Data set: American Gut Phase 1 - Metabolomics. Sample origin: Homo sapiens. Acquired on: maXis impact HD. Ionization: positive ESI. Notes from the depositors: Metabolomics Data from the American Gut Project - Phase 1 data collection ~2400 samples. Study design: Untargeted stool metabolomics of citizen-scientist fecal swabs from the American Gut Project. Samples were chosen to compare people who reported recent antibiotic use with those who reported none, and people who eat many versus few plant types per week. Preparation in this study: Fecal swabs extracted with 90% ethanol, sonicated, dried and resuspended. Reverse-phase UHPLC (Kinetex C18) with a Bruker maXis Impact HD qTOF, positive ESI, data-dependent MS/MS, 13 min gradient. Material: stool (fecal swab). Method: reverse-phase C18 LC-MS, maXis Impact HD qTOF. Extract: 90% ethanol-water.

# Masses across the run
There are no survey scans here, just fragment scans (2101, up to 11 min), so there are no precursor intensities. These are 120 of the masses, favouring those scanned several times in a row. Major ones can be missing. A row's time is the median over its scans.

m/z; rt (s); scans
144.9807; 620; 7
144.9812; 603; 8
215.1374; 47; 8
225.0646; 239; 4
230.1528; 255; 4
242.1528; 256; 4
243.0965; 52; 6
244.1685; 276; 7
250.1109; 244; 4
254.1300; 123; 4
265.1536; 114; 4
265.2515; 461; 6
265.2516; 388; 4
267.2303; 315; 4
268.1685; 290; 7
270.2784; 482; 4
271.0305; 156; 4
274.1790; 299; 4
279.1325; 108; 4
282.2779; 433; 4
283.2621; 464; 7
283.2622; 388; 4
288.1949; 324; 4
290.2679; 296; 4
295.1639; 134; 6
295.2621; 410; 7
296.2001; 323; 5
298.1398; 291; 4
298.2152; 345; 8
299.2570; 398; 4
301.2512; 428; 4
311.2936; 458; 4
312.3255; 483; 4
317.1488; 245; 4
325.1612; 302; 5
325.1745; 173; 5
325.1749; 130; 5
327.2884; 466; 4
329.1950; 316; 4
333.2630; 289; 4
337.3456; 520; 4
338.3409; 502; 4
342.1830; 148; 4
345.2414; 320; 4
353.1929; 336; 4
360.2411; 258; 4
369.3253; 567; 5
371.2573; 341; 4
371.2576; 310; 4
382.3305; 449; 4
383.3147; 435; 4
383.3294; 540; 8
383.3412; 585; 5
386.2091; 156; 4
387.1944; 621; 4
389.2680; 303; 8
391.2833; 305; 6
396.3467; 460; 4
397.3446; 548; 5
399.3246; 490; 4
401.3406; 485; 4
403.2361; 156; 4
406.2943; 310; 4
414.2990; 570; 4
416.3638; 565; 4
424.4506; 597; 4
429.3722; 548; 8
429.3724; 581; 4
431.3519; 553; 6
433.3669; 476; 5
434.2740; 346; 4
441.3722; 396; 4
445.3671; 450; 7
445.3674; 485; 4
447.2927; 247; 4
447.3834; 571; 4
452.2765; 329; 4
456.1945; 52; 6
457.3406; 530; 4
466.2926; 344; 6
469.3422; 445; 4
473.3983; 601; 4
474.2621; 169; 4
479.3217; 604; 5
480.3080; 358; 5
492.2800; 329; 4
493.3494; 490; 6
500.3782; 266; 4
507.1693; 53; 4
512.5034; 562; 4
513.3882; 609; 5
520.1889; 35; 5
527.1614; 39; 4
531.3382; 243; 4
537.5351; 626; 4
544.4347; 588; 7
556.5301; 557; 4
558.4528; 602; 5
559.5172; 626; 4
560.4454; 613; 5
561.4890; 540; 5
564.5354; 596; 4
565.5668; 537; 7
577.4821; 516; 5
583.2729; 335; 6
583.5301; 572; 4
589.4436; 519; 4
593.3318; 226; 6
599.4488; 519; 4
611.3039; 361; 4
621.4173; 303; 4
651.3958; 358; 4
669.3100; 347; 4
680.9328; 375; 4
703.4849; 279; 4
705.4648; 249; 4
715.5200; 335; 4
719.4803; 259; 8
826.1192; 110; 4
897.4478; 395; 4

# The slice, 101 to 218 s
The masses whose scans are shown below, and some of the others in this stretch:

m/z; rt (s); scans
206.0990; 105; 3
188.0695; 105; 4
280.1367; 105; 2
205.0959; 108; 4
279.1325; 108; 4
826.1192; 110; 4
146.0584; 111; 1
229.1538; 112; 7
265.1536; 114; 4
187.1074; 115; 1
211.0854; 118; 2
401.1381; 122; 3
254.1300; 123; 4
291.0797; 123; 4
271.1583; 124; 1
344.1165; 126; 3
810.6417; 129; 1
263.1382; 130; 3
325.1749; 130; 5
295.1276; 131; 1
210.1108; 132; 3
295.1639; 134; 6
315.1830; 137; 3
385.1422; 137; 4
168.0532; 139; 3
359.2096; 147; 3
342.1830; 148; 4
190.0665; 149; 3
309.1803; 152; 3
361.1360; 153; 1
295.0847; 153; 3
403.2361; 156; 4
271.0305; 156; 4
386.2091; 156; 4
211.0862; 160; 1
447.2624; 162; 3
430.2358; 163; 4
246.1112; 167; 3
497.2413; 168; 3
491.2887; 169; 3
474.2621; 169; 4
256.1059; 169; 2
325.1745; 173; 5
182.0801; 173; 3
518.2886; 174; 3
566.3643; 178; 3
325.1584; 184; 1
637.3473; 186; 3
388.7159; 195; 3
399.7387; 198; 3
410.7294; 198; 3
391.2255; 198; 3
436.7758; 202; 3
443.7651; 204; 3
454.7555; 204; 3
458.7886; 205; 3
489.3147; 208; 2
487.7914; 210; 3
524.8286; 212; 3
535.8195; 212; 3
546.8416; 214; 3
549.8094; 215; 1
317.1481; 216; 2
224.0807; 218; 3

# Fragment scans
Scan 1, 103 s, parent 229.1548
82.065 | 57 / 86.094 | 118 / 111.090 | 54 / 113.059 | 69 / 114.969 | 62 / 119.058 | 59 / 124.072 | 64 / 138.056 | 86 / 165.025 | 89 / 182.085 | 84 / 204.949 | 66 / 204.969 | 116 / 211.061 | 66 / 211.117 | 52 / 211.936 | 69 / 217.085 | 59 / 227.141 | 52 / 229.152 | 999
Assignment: Ion formula C11H21N2O3+; adduct and structure open. This scan alone may not settle the call.

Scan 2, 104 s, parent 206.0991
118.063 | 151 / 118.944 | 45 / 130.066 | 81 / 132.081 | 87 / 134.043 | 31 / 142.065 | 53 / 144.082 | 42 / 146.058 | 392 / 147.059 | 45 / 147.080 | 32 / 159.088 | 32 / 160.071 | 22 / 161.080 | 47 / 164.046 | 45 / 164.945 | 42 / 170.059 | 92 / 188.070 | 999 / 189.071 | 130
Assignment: [M+H]+ of C11H12N2O2, probably Tryptophan, NC(Cc1c[nH]c2ccccc12)C(=O)O. (p = 0.72) Class: Indoles and derivatives. The selected precursor is its M+1 isotope peak.

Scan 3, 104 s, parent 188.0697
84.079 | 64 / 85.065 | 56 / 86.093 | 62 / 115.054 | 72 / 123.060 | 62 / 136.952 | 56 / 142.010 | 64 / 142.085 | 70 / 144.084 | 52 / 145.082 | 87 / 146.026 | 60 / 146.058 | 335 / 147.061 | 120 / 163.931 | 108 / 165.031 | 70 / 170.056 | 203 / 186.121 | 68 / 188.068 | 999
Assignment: Ion formula C11H10NO2+; adduct and structure open.

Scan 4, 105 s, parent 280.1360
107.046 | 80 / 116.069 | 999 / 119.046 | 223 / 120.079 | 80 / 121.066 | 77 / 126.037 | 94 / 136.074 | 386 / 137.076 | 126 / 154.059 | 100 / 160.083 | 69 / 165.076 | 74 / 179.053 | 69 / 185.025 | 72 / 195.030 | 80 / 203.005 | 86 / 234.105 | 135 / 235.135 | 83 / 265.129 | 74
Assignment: Best ion formula, uncertain: C14H19N2O4+. The selected precursor is its M+1 isotope peak.

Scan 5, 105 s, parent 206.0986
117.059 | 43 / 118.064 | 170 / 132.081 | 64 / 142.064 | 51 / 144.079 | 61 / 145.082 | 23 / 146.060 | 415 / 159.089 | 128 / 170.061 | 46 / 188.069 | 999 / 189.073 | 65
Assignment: By mass alone: 144.079 C10H10N+, 118.064 C8H8N+.

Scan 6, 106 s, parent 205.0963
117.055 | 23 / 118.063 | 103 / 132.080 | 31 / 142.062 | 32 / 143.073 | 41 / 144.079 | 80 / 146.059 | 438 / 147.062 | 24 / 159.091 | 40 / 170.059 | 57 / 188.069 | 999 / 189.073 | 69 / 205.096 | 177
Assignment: Neutral formula C11H12N2O2 ([M+H]+); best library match Tryptophan, SMILES NC(Cc1c[nH]c2ccccc12)C(=O)O. The isomer O=C(O)CNCc1c[nH]c2ccccc12 fits about as well.
Peaks: 132.080 C9H10N+ loss of C2H3NO2; 144.079 C10H10N+ loss of CH3NO2; 146.059 C9H8NO+ loss of C2H5NO; 159.091 C10H11N2+ loss of CH2O2; 170.059 C11H8NO+ loss of H2O + NH3; 188.069 C11H10NO2+ loss of NH3; 205.096 C11H13N2O2+ precursor

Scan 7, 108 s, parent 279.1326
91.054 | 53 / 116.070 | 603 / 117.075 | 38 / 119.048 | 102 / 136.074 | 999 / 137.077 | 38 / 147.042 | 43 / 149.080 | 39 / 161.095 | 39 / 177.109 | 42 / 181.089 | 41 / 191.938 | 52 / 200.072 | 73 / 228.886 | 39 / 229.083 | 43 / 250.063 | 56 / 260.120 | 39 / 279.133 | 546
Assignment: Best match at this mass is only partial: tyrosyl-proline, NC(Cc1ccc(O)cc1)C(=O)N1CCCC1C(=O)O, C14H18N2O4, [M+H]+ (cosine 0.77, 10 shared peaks). Candidate ion formulas, none certain: C14H19N2O4+ 0.37. By mass alone: 116.070 C5H10NO2+.

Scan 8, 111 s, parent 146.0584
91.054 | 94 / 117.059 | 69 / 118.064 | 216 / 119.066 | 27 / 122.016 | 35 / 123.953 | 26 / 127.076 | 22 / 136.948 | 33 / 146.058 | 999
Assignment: Precursor loses CO to 118.064. By mass alone: 118.064 C8H8N+, 91.054 C7H7+. Commonly read as 91.054 (benzyl or tropylium), though other structures fit.

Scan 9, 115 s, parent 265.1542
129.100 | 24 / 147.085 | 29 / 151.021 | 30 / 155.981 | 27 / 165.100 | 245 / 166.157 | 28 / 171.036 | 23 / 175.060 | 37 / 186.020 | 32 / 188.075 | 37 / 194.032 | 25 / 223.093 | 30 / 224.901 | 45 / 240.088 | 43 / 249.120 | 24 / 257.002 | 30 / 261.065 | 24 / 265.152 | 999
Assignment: Best ion formula, uncertain: C14H21N2O3+. This scan alone may not settle the call.

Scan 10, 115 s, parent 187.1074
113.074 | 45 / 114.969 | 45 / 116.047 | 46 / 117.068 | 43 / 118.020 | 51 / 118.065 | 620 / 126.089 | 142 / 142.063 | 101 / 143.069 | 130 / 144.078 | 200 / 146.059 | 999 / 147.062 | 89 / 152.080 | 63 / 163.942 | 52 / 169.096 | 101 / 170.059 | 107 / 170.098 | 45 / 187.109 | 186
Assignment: Precursor loses H2O to 169.096. By mass alone: 169.096 C8H13N2O2+.

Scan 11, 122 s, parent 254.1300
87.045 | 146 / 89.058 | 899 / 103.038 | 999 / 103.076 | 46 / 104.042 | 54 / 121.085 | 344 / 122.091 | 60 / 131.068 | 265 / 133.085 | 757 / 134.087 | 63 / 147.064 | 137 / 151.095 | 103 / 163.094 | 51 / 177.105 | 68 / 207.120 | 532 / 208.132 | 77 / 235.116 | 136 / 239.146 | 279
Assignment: No confident match or formula.

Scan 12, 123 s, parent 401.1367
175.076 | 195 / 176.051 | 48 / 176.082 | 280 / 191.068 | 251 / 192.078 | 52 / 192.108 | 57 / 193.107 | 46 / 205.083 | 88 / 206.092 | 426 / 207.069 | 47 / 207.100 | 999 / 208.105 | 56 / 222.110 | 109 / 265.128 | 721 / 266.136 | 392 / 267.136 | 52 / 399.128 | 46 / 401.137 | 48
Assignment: No annotation.

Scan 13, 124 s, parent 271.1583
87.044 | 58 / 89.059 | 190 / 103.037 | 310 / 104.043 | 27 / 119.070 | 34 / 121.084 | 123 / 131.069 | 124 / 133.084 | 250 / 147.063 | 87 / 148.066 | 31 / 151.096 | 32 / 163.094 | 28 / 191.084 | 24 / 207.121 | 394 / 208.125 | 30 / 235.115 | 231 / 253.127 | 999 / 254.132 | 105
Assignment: No confident match or formula.

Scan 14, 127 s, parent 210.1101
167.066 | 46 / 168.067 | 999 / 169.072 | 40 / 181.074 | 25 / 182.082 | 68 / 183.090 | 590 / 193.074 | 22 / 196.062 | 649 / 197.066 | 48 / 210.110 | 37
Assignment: Best ion formula, uncertain: C9H17NNaO3+. Another ion of the same compound would help confirm this. Much of the strong signal is not assigned to this ion.

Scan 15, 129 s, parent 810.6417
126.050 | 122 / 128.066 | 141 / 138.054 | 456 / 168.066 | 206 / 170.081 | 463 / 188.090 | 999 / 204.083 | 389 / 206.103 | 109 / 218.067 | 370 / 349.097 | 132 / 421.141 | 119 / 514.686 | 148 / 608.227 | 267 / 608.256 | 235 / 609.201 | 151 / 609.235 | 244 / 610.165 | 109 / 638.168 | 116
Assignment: By mass alone: 138.054 C7H8NO2+.

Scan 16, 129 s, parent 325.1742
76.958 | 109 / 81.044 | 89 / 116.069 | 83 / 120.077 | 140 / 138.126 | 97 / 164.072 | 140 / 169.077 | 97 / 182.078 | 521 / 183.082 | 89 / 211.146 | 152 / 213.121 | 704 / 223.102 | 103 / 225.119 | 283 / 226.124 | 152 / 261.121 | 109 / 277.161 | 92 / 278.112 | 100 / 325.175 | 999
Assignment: By mass alone: 138.126 C9H16N+, 116.069 C5H10NO2+, 81.044 C4H5N2+.

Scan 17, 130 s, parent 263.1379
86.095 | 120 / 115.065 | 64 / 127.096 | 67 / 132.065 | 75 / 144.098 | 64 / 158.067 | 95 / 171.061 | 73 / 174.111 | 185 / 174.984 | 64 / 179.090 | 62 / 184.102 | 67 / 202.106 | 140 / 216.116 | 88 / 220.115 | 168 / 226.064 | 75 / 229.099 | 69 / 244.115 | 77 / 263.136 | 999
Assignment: Likely formula C14H18N2O3 ([M+H]+, ion C14H19N2O3+).

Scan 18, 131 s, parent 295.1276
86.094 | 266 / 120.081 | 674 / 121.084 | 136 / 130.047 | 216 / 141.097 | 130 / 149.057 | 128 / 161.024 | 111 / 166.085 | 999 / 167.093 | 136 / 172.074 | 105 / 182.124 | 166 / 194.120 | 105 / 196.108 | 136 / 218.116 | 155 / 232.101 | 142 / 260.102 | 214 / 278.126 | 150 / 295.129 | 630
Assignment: Precursor loses C5H7NO3 to 166.085.

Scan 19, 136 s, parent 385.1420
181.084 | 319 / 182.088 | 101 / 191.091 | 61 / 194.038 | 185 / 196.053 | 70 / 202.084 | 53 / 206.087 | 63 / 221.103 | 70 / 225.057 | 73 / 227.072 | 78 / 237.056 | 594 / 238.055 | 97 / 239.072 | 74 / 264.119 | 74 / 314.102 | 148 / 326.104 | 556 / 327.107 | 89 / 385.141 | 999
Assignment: Best ion formula, uncertain: C17H25N2O6S+. (p = 0.72).
Peaks: 181.084 C10H13O3+; 194.038 C10H10O2S+•; 196.053 C10H12O2S+•; 202.084 C12H12NO2+; 221.103 C12H15NO3+•; 225.057 C11H13O3S+; 227.072 C11H15O3S+; 237.056 C12H13O3S+; 238.055 C14H10N2S+•; 239.072 C12H15O3S+; 314.102 C14H20NO5S+ loss of C3H5NO; 326.104 C15H20NO5S+ loss of C2H5NO; 385.141 C17H25N2O6S+ precursor

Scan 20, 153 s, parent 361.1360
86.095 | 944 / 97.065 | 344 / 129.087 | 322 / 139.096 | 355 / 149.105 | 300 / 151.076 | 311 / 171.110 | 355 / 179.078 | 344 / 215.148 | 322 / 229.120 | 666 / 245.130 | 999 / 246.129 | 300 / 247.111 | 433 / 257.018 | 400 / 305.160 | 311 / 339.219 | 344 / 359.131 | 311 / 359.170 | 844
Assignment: By mass alone: 139.096 C6H11N4+, 97.065 C6H9O+, 86.095 C5H12N+. Commonly read as 86.095 (leucine or isoleucine immonium), though other structures fit.

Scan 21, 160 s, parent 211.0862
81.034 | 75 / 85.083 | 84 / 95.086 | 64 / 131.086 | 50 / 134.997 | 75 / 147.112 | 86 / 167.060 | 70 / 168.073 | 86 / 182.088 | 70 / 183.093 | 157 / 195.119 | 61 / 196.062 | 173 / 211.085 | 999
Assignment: [M+H]+ of C13H10N2O; a weak lead is Pyocyanin, C[n+]1c2ccccc2nc2c([O-])cccc21 or something close to it.

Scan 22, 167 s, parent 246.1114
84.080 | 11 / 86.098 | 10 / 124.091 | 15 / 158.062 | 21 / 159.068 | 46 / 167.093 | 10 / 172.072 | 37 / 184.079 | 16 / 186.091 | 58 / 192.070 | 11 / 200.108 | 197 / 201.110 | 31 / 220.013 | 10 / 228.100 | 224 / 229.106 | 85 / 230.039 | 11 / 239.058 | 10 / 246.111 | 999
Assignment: Ion formula C14H16NO3+; adduct and structure open. This scan alone may not settle the call.

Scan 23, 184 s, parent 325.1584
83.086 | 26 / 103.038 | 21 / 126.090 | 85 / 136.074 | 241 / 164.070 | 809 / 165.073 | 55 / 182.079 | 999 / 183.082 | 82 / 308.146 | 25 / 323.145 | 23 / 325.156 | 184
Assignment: Candidate ion formulas, none certain: C12H25N2O8+ 0.22. By mass alone: 126.090 C7H12NO+.

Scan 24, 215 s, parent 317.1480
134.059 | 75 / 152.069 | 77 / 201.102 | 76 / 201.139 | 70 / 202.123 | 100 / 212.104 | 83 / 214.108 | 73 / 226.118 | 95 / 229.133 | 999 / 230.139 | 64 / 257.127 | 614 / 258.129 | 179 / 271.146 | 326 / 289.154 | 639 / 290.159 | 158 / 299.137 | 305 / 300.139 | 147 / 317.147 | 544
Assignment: Best ion formula, uncertain: C17H21N2O4+. This scan alone may not settle the call.

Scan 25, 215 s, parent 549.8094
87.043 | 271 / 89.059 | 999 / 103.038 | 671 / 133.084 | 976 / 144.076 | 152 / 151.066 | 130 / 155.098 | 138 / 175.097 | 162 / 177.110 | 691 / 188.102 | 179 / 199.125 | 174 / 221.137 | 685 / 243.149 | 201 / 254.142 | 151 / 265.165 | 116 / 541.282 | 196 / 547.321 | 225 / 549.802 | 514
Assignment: By mass alone: 103.038 C4H7O3+, 89.059 C4H9O2+, 87.043 C4H7O2+. Commonly read as 89.059 (polyethylene glycol unit), though other structures fit.

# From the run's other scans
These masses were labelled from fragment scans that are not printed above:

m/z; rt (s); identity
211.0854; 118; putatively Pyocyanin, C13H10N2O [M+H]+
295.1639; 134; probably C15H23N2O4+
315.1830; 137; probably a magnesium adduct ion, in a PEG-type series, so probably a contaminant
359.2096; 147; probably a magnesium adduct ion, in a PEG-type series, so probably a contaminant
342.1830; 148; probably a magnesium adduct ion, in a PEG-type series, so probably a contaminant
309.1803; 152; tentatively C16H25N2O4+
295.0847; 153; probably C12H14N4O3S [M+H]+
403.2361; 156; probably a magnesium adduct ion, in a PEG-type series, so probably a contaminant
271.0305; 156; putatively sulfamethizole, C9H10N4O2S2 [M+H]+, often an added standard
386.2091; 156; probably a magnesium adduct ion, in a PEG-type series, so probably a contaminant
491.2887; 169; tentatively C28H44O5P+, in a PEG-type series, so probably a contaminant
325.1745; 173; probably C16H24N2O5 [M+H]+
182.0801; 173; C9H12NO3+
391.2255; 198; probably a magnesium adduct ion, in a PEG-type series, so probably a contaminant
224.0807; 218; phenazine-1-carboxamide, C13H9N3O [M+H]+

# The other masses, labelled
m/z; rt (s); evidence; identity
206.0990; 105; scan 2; perhaps an isotope peak of C11H13N2O2+
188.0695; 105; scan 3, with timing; probably [M+H-NH3]+ of the molecule that gives 205.0959 (putatively Tryptophan or an isomer)
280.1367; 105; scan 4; perhaps an isotope peak of C14H19N2O4+
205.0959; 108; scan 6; putatively Tryptophan or an isomer, C11H12N2O2 [M+H]+
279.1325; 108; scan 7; unassigned
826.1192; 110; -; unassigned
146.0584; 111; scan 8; unassigned
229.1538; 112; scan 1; probably C11H21N2O3+
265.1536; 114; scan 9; tentatively C14H21N2O3+
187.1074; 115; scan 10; unassigned
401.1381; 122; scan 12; unassigned
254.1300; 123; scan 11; unassigned
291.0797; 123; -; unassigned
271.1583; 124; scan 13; unassigned
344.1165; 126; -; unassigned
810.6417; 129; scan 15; unassigned
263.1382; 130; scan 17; probably C14H18N2O3 [M+H]+
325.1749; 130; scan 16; unassigned
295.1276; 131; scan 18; unassigned
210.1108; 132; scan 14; tentatively C9H17NNaO3+ (the spectrum may be mixed)
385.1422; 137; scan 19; tentatively C17H25N2O6S+
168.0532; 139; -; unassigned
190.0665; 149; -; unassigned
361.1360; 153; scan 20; unassigned
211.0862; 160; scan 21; tentatively Pyocyanin or an isomer, C13H10N2O [M+H]+
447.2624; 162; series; probably an ethoxylated polymer, one of a series with steps of C2H4O
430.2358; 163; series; probably an ethoxylated polymer, one of a series with steps of C2H4O
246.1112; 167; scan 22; probably C14H16NO3+
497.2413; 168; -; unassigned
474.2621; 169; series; probably an ethoxylated polymer, one of a series with steps of C2H4O
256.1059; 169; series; probably an ethoxylated polymer, one of a series with steps of C2H4O
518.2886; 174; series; probably an ethoxylated polymer, one of a series with steps of C2H4O
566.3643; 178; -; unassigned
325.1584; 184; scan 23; unassigned
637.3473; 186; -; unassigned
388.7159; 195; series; probably an ethoxylated polymer, one of a series with steps of C2H4O
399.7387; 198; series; probably an ethoxylated polymer, one of a series with steps of C2H4O
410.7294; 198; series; probably an ethoxylated polymer, one of a series with steps of C2H4O
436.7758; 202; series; probably an ethoxylated polymer, one of a series with steps of C2H4O
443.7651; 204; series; probably an ethoxylated polymer, one of a series with steps of C2H4O
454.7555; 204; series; probably an ethoxylated polymer, one of a series with steps of C2H4O
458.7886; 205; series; probably an ethoxylated polymer, one of a series with steps of C2H4O
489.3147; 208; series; probably an ethoxylated polymer, one of a series with steps of C2H4O
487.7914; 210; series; probably an ethoxylated polymer, one of a series with steps of C2H4O
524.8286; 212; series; probably an ethoxylated polymer, one of a series with steps of C2H4O
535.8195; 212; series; probably an ethoxylated polymer, one of a series with steps of C2H4O
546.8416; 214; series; probably an ethoxylated polymer, one of a series with steps of C2H4O
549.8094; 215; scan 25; unassigned
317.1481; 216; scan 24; tentatively C17H21N2O4+

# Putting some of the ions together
- At 108 s, 2 masses probably come from one molecule, putatively Tryptophan or an isomer (C11H12N2O2): 205.0959 [M+H]+ and 188.0695 [M+H-NH3]+.